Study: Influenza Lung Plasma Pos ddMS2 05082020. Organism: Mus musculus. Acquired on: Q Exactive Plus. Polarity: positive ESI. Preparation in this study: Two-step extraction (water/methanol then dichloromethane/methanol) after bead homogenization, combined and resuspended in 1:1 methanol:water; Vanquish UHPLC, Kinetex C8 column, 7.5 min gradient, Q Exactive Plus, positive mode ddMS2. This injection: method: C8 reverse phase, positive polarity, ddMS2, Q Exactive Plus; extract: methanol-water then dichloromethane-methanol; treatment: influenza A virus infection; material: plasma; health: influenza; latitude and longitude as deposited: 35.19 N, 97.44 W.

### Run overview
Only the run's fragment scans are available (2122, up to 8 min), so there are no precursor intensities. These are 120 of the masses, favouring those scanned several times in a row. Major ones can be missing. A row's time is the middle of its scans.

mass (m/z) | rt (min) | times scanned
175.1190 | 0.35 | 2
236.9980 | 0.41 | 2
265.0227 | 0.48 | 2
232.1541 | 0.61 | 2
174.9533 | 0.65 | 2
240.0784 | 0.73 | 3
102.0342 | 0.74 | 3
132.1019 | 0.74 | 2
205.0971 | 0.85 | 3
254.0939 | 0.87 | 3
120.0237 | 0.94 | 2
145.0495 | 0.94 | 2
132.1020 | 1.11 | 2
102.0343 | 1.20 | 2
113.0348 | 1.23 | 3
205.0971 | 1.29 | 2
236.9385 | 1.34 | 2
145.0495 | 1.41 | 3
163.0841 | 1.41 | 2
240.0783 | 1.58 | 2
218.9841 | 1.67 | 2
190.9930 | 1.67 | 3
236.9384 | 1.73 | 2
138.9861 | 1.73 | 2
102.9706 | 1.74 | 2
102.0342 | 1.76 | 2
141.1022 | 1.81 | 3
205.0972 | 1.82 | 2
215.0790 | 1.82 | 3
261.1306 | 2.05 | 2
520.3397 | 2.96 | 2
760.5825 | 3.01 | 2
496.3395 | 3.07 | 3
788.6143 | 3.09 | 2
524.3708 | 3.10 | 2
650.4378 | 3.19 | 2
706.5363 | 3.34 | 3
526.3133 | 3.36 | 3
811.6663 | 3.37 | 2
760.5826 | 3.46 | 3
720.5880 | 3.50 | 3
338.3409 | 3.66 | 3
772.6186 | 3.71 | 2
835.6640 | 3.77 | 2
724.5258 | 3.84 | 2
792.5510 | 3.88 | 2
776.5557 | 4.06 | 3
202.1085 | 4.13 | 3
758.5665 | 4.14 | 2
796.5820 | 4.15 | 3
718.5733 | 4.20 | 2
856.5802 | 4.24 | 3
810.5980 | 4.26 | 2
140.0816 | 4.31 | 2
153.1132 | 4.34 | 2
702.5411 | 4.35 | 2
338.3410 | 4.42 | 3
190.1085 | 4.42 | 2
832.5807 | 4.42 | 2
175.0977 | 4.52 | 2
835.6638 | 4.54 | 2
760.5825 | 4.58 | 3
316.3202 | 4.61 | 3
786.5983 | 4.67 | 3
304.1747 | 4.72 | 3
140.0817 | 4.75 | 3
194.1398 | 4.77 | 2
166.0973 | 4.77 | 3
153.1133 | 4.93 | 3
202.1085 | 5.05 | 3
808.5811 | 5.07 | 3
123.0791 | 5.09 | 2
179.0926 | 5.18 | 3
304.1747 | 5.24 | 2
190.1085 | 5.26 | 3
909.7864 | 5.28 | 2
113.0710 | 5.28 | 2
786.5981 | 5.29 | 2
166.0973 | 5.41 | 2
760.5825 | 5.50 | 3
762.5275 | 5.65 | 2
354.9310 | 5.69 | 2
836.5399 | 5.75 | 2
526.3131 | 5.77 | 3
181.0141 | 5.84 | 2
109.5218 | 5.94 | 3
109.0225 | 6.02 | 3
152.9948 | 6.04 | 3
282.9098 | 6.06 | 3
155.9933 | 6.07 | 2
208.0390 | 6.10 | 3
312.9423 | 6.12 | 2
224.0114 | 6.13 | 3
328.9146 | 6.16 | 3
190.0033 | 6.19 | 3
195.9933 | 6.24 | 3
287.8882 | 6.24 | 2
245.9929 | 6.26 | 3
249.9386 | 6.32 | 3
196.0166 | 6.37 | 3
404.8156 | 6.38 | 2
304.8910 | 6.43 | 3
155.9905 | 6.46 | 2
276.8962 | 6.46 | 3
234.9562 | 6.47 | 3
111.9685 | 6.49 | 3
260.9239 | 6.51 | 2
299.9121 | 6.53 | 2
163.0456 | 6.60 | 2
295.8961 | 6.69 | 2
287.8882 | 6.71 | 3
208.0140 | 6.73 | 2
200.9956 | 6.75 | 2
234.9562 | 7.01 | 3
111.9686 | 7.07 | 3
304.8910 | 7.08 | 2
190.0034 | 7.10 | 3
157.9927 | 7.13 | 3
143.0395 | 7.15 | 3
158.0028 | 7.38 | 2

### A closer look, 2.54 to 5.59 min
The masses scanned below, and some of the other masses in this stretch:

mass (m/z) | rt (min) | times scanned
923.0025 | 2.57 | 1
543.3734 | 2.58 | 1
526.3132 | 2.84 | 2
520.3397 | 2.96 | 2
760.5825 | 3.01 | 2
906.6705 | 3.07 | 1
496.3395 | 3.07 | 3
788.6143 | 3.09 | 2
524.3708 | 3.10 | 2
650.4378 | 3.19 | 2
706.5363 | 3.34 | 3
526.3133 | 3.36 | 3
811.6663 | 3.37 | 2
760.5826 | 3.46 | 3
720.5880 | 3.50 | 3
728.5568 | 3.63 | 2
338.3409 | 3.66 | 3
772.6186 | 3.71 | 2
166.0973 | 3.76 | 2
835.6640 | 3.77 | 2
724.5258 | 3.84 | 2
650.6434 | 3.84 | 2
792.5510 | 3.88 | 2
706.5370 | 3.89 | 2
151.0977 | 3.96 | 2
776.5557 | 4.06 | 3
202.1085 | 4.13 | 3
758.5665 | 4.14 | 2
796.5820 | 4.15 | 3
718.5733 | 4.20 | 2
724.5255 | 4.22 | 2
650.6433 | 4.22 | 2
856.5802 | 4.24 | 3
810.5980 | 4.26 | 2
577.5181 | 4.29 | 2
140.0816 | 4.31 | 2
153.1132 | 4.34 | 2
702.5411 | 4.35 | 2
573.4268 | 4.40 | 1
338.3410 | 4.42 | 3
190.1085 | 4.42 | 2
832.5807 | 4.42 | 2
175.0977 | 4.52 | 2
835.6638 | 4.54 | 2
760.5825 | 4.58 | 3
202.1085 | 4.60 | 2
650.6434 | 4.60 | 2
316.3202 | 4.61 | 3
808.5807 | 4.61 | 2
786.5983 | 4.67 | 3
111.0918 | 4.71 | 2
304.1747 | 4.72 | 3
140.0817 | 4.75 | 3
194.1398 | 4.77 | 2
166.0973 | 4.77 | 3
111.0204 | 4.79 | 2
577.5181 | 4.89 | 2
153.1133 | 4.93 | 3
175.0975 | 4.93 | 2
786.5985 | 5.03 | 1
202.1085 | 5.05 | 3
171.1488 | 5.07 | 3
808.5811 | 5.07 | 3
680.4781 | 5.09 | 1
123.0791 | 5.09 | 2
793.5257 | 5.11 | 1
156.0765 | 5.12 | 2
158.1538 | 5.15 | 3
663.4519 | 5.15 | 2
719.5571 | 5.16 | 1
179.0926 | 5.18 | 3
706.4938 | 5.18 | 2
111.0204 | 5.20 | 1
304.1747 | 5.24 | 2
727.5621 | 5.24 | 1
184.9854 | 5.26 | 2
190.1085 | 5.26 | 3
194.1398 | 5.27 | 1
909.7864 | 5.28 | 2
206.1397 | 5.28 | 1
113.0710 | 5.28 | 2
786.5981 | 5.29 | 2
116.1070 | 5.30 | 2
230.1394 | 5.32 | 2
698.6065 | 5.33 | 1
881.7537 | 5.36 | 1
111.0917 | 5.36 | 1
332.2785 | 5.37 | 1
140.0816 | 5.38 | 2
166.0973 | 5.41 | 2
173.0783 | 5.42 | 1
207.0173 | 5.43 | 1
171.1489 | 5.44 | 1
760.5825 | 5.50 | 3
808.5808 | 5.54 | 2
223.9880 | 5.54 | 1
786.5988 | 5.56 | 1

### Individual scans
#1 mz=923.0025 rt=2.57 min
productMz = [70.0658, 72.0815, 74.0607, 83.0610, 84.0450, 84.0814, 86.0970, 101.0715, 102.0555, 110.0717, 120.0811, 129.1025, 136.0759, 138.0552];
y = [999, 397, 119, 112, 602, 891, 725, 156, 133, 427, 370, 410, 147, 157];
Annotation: Small ions: 110.0717 C5H8N3+, 86.0970 C5H12N+, 84.0814 C5H10N+, 84.0450 C4H6NO+, 70.0658 C4H8N+. Possible markers: 110.0717 (histidine immonium), 84.0814 (lysine or pipecolate immonium), 84.0450 (glutamate or glutamine fragment).

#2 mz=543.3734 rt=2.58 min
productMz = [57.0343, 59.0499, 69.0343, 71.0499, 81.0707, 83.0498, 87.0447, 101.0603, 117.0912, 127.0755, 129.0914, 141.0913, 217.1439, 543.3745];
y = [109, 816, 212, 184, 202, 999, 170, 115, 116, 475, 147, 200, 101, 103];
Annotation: Peaks explained: 141.0913 C8H13O2+, 127.0755 C7H11O2+, 83.0498 C5H7O+, 81.0707 C6H9+, 69.0343 C4H5O+, 59.0499 C3H7O+. Tentative composition C26H55O11+. Confidence 0.76.

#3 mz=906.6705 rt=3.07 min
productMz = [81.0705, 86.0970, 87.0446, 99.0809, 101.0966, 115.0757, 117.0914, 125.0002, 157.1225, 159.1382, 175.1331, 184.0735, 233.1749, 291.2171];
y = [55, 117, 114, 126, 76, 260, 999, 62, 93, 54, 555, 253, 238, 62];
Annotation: Likely CC(O)COC(C)COC(C)COC(C)COC(C)COC(C)COC(C)COC(C)COC(C)COC(C)COC(C)COC(C)COC(C)COC(C)COC(C)CO (C45H92O16, [M+NH4]+). Confidence 0.75. Class: Organooxygen compounds.
Chance of each structure for C45H92O16 [M+NH4]+:
CC(O)COC(C)COC(C)COC(C)COC(C)COC(C)COC(C)COC(C)COC(C)COC(C)COC(C)COC(C)COC(C)COC(C)COC(C)CO (75%)
other (25%)

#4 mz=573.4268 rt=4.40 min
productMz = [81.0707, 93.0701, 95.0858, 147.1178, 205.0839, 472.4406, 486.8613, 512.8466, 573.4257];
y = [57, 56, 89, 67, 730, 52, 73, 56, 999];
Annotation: Candidate ion formulas, none certain: C34H57N2O5+ 0.14. Small ions: 147.1178 C11H15+, 95.0858 C7H11+, 93.0701 C7H9+, 81.0707 C6H9+.

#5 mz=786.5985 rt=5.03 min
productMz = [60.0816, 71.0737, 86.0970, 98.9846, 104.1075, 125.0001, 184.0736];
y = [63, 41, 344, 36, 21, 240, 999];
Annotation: Peaks explained: 184.0736 C5H15NO4P+, 125.0001 C2H6O4P+, 86.0970 C5H12N+. PC 36:2, C44H84NO8P, [M+H]+; phosphatidylcholine by its class-specific fragments.

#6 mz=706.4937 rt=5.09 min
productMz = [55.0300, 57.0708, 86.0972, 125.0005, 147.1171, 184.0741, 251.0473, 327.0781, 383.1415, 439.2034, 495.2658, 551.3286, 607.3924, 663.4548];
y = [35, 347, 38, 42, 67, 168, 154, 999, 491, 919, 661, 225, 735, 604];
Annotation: Small ions: 147.1171 C11H15+, 57.0708 C4H9+.

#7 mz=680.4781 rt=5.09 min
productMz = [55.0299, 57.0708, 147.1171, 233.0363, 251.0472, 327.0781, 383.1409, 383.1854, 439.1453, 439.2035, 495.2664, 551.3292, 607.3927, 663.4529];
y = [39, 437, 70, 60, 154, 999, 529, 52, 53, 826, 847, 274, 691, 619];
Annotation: Peaks explained: 607.3927 C38H56O4P+, 495.2664 C30H40O4P+, 439.2035 C26H32O4P+, 383.1409 C22H24O4P+, 327.0781 C18H16O4P+, 57.0708 C4H9+. Likely Tris(2,4-di-tert-butylphenyl)phosphate, CC(C)(C)c1ccc(OP(=O)(Oc2ccc(C(C)(C)C)cc2C(C)(C)C)Oc2ccc(C(C)(C)C)cc2C(C)(C)C)c(C(C)(C)C)c1 (C42H63O4P, [M+NH4]+). Confidence 0.71. Class: Organic phosphoric acids and derivatives.
Chance of each structure for C42H63O4P [M+NH4]+:
Tris(2,4-di-tert-butylphenyl)phosphate, CC(C)(C)c1ccc(OP(=O)(Oc2ccc(C(C)(C)C)cc2C(C)(C)C)Oc2ccc(C(C)(C)C)cc2C(C)(C)C)c(C(C)(C)C)c1 (71%)
other (29%)

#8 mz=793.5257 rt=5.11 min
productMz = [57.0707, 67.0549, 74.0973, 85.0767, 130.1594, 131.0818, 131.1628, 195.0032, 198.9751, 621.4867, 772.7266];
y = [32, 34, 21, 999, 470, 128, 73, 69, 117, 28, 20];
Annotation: Small ions: 131.0818 C5H11N2O2+, 130.1594 C8H20N+, 85.0767 C4H9N2+.

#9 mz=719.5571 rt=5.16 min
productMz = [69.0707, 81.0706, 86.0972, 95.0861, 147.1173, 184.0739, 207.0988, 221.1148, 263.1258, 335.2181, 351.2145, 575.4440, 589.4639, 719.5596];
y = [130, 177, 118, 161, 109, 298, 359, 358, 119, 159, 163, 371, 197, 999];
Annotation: Small ions: 147.1173 C11H15+, 95.0861 C7H11+, 86.0972 C5H12N+, 81.0706 C6H9+, 69.0707 C5H9+.

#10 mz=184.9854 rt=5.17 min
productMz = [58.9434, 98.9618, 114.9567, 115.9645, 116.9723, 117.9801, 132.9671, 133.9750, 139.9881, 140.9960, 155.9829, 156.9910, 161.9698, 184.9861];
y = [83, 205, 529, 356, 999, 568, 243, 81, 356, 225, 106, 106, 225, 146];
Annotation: Reads as inorganic or metal-containing ion. Confidence 0.80.

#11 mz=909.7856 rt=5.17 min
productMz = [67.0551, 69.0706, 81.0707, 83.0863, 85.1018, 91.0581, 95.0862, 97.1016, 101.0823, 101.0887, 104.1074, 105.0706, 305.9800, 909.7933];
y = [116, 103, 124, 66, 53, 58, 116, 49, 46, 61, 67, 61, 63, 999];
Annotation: Fragments: 95.0862 C7H11+, 81.0707 C6H9+. A weak lead: HexCer 48:3;O2, C54H101NO8, [M+NH4]+. Confidence 0.56.

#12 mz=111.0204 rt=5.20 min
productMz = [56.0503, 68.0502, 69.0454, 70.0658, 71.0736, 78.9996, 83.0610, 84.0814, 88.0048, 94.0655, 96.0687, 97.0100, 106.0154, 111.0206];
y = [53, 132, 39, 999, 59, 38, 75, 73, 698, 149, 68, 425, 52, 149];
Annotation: Unknown.

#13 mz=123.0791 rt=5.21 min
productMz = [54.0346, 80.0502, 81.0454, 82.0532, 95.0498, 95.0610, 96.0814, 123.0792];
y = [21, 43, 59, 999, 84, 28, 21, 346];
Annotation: Small ions: 95.0498 C6H7O+, 81.0454 C4H5N2+.

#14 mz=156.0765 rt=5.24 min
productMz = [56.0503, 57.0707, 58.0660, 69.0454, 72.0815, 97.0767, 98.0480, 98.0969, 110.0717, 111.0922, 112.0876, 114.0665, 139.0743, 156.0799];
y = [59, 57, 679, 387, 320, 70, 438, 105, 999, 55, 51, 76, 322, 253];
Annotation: Assigned ions: 114.0665 C4H8N3O+, 110.0717 C5H8N3+, 97.0767 C5H9N2+, 72.0815 C4H10N+, 69.0454 C3H5N2+, 58.0660 C3H8N+. [M+H]+ of C6H9N3O2; best candidate, uncertain: histidine, NC(Cc1c[nH]cn1)C(=O)O. Confidence 0.55.
Chance of each structure for C6H9N3O2 [M+H]+:
histidine, NC(Cc1c[nH]cn1)C(=O)O (55%)
other (45%)

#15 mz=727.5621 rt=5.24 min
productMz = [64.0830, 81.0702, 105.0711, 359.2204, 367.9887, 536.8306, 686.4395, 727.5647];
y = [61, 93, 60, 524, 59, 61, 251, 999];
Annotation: Small ions: 105.0711 C8H9+, 81.0702 C6H9+.

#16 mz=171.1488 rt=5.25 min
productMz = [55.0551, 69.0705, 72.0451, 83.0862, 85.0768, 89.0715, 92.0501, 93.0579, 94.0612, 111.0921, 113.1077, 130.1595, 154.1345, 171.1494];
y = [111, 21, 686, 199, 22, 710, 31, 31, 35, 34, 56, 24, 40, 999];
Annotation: Fragments: 89.0715 C3H9N2O+, 83.0862 C6H11+, 72.0451 C3H6NO+, 55.0551 C4H7+. Likely formula C9H18N2O ([M+H]+, ion C9H19N2O+). Confidence 0.89.
Chance of each structure for C9H18N2O [M+H]+:
3-Cyclohexyl-1,1-dimethylurea, CN(C)C(=O)NC1CCCCC1 (28%)
other (72%)

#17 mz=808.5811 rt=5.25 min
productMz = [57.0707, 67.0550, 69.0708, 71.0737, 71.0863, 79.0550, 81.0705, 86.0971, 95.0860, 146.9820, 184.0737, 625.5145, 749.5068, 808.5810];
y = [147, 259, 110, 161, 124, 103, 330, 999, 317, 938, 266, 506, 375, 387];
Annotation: This mass peaks at the same time as that of scan 5, and together they fit one molecule, C44H84NO8P, as [M+H]+ there and [M+Na]+ here. The ion is then C44H84NNaO8P+.

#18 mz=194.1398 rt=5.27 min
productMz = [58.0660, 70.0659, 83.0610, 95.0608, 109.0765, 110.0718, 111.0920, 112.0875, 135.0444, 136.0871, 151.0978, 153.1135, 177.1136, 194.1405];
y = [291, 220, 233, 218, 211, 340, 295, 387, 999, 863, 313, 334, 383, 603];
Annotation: Tentative composition C9H16N5+. Confidence 0.83.

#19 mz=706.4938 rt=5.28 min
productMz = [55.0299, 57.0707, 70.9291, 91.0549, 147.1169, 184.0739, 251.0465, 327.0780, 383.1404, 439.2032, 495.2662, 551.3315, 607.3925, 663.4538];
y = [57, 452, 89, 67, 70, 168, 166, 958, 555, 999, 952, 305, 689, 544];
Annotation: Small ions: 147.1169 C11H15+, 91.0549 C7H7+, 57.0707 C4H9+, 55.0299 C2H3N2+.

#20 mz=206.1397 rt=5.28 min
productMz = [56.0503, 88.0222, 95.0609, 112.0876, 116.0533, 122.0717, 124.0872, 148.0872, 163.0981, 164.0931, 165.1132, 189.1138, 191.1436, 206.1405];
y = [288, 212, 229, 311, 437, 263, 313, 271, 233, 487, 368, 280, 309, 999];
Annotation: Assigned product ions: 189.1138 C10H13N4+, 164.0931 C7H10N5+, 148.0872 C8H10N3+, 124.0872 C6H10N3+, 112.0876 C5H10N3+, 56.0503 C3H6N+. Tentative composition C10H16N5+. Confidence 0.80.

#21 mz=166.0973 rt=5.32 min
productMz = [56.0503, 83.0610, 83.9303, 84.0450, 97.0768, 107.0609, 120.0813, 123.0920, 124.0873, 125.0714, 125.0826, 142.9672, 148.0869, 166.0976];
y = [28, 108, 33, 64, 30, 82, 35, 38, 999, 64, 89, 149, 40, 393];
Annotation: Assigned ions: 125.0714 C6H9N2O+, 124.0873 C6H10N3+, 107.0609 C6H7N2+, 83.0610 C4H7N2+. Likely formula C8H11N3O ([M+H]+, ion C8H12N3O+). Confidence 0.86.
Chance of each structure for C8H11N3O [M+H]+:
N-(2,5-dimethylpyrimidin-4-yl)acetamide, CC(=O)Nc1nc(C)ncc1C (in silico) (9%)
CC(=O)Nc1cnc(C)nc1C (in silico) (4%)
CC(=O)Nc1nc(C)cnc1C (in silico) (4%)
other (83%)

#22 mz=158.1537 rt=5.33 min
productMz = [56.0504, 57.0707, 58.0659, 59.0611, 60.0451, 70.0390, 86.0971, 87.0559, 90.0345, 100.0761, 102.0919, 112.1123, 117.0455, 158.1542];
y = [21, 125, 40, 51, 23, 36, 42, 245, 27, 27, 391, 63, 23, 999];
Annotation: Peaks explained: 112.1123 C7H14N+, 102.0919 C5H12NO+, 57.0707 C4H9+. Likely formula C9H19NO ([M+H]+, ion C9H20NO+). Confidence 0.75.

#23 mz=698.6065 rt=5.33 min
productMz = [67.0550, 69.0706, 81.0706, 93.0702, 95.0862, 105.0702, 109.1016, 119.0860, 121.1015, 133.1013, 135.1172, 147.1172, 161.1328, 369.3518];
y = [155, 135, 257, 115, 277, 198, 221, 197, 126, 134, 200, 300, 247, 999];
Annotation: Fragments: 369.3518 C27H45+, 147.1172 C11H15+, 95.0862 C7H11+, 81.0706 C6H9+. Likely formula C45H76O4 ([M+NH4]+, ion C45H80NO4+). Confidence 0.91. Class: Steroids and steroid derivatives.

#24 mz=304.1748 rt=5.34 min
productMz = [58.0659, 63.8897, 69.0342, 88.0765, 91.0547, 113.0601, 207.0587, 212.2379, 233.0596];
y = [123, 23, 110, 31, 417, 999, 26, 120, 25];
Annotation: Peaks explained: 113.0601 C6H9O2+, 91.0547 C7H7+, 69.0342 C4H5O+. Likely C=C(C)C(=O)OCCOCCOCCOC(=O)C(=C)C (C14H22O6, [M+NH4]+). Confidence 0.75. Class: Carboxylic acids and derivatives.
Chance of each structure for C14H22O6 [M+NH4]+:
C=C(C)C(=O)OCCOCCOCCOC(=O)C(=C)C (75%)
other (25%)

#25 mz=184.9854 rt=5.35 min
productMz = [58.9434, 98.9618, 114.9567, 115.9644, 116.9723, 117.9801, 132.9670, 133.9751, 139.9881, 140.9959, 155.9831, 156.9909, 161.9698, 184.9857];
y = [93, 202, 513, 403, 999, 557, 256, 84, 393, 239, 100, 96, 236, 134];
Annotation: Reads as inorganic or metal-containing ion. Confidence 0.80.

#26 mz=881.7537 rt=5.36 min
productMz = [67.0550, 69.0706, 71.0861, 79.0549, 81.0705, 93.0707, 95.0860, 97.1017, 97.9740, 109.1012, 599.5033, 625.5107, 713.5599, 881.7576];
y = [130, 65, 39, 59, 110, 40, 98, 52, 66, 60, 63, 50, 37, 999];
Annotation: Likely formula C55H102O6 ([M+Na]+, ion C55H102NaO6+). Confidence 0.87. Class: Glycerolipids.

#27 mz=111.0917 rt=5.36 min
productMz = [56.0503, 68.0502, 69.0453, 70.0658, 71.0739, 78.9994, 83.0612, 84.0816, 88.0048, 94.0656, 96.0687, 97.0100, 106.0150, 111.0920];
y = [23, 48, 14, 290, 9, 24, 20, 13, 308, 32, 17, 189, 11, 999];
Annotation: Peaks explained: 94.0656 C6H8N+, 70.0658 C4H8N+, 68.0502 C4H6N+, 56.0503 C3H6N+. The ion is C6H11N2+.

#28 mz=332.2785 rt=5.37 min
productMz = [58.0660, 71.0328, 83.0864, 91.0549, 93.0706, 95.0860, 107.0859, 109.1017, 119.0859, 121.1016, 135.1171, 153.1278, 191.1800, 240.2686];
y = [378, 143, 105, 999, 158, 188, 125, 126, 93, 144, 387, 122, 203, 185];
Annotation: Candidate ion formulas, none certain: C18H38NO4+ 0.80. If C18H38NO4+: assigned product ions: 240.2686 C16H34N+, 135.1171 C10H15+, 121.1016 C9H13+, 95.0860 C7H11+, 93.0706 C7H9+, 91.0549 C7H7+.

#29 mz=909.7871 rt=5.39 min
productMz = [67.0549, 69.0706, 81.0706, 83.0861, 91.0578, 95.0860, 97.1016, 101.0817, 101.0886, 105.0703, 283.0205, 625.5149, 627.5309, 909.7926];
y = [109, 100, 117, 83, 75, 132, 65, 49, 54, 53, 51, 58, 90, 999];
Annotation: Assigned product ions: 97.1016 C7H13+, 95.0860 C7H11+, 83.0861 C6H11+, 81.0706 C6H9+, 69.0706 C5H9+, 67.0549 C5H7+. Tentative composition C57H106NaO6+.

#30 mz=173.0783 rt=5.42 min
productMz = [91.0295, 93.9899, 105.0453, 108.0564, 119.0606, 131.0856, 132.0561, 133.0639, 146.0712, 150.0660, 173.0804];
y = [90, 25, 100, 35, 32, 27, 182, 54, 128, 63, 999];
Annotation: Small ions: 119.0606 C7H7N2+, 91.0295 C5H3N2+.

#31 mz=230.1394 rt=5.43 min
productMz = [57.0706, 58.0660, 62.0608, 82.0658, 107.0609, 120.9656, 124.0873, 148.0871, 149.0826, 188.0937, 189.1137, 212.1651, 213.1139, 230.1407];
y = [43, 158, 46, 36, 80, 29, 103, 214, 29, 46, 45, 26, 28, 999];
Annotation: Assigned product ions: 148.0871 C8H10N3+, 58.0660 C3H8N+. Tentative composition C12H16N5+. Confidence 0.69.

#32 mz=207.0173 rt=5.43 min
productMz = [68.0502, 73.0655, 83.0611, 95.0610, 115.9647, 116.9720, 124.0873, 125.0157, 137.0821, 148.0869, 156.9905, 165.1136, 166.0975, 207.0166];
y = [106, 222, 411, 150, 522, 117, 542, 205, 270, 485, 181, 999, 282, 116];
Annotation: Reads as inorganic or metal-containing ion. A better scan would help confirm this. Confidence 0.78.

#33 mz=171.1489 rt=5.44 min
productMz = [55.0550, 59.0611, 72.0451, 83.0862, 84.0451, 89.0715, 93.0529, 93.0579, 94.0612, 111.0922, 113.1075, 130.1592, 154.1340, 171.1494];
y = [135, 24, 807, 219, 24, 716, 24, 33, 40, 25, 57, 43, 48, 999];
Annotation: Assigned product ions: 89.0715 C3H9N2O+, 83.0862 C6H11+, 72.0451 C3H6NO+. Likely formula C9H18N2O ([M+H]+, ion C9H19N2O+). Confidence 0.89.
Chance of each structure for C9H18N2O [M+H]+:
3-Cyclohexyl-1,1-dimethylurea, CN(C)C(=O)NC1CCCCC1 (28%)
other (72%)

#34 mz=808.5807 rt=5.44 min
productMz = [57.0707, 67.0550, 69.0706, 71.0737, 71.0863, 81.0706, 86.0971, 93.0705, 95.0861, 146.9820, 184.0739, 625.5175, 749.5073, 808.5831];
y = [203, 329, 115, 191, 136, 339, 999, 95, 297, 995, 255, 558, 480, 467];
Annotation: Assigned product ions: 146.9820 C2H5NaO4P+, 86.0971 C5H12N+. Likely formula C44H84NO8P ([M+Na]+, ion C44H84NNaO8P+). Confidence 0.75.

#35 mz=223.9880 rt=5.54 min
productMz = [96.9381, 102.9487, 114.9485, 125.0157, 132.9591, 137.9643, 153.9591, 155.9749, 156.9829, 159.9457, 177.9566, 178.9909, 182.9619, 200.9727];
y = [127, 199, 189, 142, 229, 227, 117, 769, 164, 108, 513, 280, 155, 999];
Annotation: Reads as inorganic or metal-containing ion. Confidence 0.80.

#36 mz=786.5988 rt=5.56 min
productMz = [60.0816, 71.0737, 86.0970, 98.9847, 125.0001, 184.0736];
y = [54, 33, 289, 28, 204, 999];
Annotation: Comes out with scan 34, and the two masses fit one molecule, C44H84NO8P, as [M+Na]+ there and [M+H]+ here. Assigned product ions: 184.0736 C5H15NO4P+, 86.0970 C5H12N+. phosphatidylcholine; PC 36:2; C44H84NO8P; [M+H]+.

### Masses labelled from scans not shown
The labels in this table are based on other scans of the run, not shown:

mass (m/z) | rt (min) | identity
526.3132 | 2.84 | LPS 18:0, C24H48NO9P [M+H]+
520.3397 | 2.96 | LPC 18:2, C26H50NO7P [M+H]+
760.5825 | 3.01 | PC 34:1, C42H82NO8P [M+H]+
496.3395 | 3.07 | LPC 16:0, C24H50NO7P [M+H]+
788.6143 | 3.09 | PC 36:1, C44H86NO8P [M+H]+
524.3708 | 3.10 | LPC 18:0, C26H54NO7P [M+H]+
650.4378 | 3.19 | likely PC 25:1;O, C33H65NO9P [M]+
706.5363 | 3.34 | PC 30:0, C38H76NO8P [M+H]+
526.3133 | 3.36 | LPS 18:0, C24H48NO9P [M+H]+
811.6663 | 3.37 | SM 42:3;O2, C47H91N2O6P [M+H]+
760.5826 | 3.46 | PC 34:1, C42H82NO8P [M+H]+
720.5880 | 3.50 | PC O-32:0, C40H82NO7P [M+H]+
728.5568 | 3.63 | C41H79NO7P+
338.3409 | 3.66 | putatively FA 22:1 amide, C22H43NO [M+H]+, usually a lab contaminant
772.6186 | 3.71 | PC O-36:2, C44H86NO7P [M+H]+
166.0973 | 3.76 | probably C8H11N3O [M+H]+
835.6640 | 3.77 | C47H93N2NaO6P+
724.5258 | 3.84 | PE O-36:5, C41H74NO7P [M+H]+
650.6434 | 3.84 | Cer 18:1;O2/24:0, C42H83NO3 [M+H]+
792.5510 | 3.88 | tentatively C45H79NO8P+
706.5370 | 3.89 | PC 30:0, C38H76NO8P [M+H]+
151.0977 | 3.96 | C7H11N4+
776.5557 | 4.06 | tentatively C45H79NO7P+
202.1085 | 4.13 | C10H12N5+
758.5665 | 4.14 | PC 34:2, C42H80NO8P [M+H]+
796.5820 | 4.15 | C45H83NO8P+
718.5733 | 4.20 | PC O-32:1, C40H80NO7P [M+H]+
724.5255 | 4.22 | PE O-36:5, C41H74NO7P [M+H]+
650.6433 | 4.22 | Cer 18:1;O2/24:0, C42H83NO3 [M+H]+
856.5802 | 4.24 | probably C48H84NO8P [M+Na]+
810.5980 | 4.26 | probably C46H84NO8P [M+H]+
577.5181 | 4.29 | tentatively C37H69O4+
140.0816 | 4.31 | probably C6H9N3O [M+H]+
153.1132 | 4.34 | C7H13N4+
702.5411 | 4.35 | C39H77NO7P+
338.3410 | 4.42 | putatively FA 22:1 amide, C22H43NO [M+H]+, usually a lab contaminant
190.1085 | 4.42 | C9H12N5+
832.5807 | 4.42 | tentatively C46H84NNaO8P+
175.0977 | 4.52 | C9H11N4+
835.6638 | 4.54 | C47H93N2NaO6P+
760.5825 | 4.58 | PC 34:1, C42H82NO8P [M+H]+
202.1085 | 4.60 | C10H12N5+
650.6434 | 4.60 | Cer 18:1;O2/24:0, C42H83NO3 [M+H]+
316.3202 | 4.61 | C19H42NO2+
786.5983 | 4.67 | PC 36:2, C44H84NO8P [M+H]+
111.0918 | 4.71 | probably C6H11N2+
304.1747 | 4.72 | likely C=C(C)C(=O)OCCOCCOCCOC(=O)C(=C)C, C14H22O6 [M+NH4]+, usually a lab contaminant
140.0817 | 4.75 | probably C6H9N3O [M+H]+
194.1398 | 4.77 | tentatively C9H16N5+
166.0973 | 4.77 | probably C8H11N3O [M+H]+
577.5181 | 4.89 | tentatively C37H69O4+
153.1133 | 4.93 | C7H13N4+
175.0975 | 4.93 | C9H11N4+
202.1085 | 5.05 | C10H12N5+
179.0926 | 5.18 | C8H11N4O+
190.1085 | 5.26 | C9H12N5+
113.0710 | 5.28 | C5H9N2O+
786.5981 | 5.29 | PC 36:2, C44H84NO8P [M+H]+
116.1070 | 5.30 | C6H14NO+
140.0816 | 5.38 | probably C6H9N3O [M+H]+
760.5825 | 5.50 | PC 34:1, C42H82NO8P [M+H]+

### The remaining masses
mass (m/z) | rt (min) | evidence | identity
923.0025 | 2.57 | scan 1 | unlabelled
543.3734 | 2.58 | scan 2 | tentatively C26H55O11+
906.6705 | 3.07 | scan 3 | likely CC(O)COC(C)COC(C)COC(C)COC(C)COC(C)COC(C)COC(C)COC(C)COC(C)COC(C)COC(C)COC(C)COC(C)COC(C)CO, C45H92O16 [M+NH4]+, usually a lab contaminant
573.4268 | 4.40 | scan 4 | unlabelled
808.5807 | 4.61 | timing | probably [M+Na]+ of the molecule that gives 786.5983 (PC 36:2)
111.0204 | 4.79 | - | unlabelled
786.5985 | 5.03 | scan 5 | PC 36:2, C44H84NO8P [M+H]+
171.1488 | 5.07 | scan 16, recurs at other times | probably C9H18N2O [M+H]+ (perhaps background, or a peak's tail)
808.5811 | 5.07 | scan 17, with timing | probably [M+Na]+ of the molecule that gives 786.5985 (PC 36:2)
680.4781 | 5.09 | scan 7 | likely Tris(2,4-di-tert-butylphenyl)phosphate, C42H63O4P [M+NH4]+, usually a lab contaminant
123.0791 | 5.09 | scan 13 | unlabelled
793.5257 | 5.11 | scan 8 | unlabelled
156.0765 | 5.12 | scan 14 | tentatively histidine, C6H9N3O2 [M+H]+
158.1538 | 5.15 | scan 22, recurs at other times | probably C9H19NO [M+H]+ (perhaps background, or a peak's tail)
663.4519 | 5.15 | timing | probably [M+H]+ of the molecule that gives 680.4781 (likely Tris(2,4-di-tert-butylphenyl)phosphate), usually a lab contaminant
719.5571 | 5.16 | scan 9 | unlabelled
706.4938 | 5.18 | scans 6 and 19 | unlabelled
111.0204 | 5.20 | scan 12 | unlabelled
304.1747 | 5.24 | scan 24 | likely C=C(C)C(=O)OCCOCCOCCOC(=O)C(=C)C, C14H22O6 [M+NH4]+, usually a lab contaminant
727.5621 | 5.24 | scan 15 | unlabelled
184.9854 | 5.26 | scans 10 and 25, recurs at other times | probably an inorganic or metal-containing ion (perhaps background, or a peak's tail)
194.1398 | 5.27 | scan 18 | tentatively C9H16N5+
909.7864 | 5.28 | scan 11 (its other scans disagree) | tentatively HexCer 48:3;O2, C54H101NO8 [M+NH4]+
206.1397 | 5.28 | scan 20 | tentatively C10H16N5+
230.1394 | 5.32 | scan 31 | tentatively C12H16N5+
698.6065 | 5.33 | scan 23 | probably C45H76O4 [M+NH4]+
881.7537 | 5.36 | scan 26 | probably C55H102O6 [M+Na]+
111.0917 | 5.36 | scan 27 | probably C6H11N2+
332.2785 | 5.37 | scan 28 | unlabelled
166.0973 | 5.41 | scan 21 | probably C8H11N3O [M+H]+
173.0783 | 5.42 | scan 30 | unlabelled
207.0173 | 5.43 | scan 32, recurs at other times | probably an inorganic or metal-containing ion (perhaps background, or a peak's tail)
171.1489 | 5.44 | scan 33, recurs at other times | probably C9H18N2O [M+H]+ (perhaps background, or a peak's tail)
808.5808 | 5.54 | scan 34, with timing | probably [M+Na]+ of the molecule that gives 786.5988 (PC 36:2)
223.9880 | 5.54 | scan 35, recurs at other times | probably an inorganic or metal-containing ion (perhaps background, or a peak's tail)
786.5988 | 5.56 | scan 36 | PC 36:2, C44H84NO8P [M+H]+

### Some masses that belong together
- At 4.67 min, 2 masses probably come from one molecule, PC 36:2 (C44H84NO8P): 786.5983 [M+H]+ and 808.5807 [M+Na]+.
- At 5.03 min, 2 masses probably come from one molecule, PC 36:2 (C44H84NO8P): 786.5985 [M+H]+ and 808.5811 [M+Na]+.
- At 5.09 min, 2 masses probably come from one molecule, likely Tris(2,4-di-tert-butylphenyl)phosphate (C42H63O4P), usually a lab contaminant: 680.4781 [M+NH4]+ and 663.4519 [M+H]+.
- At 5.56 min, 2 masses probably come from one molecule, PC 36:2 (C44H84NO8P): 786.5988 [M+H]+ and 808.5808 [M+Na]+.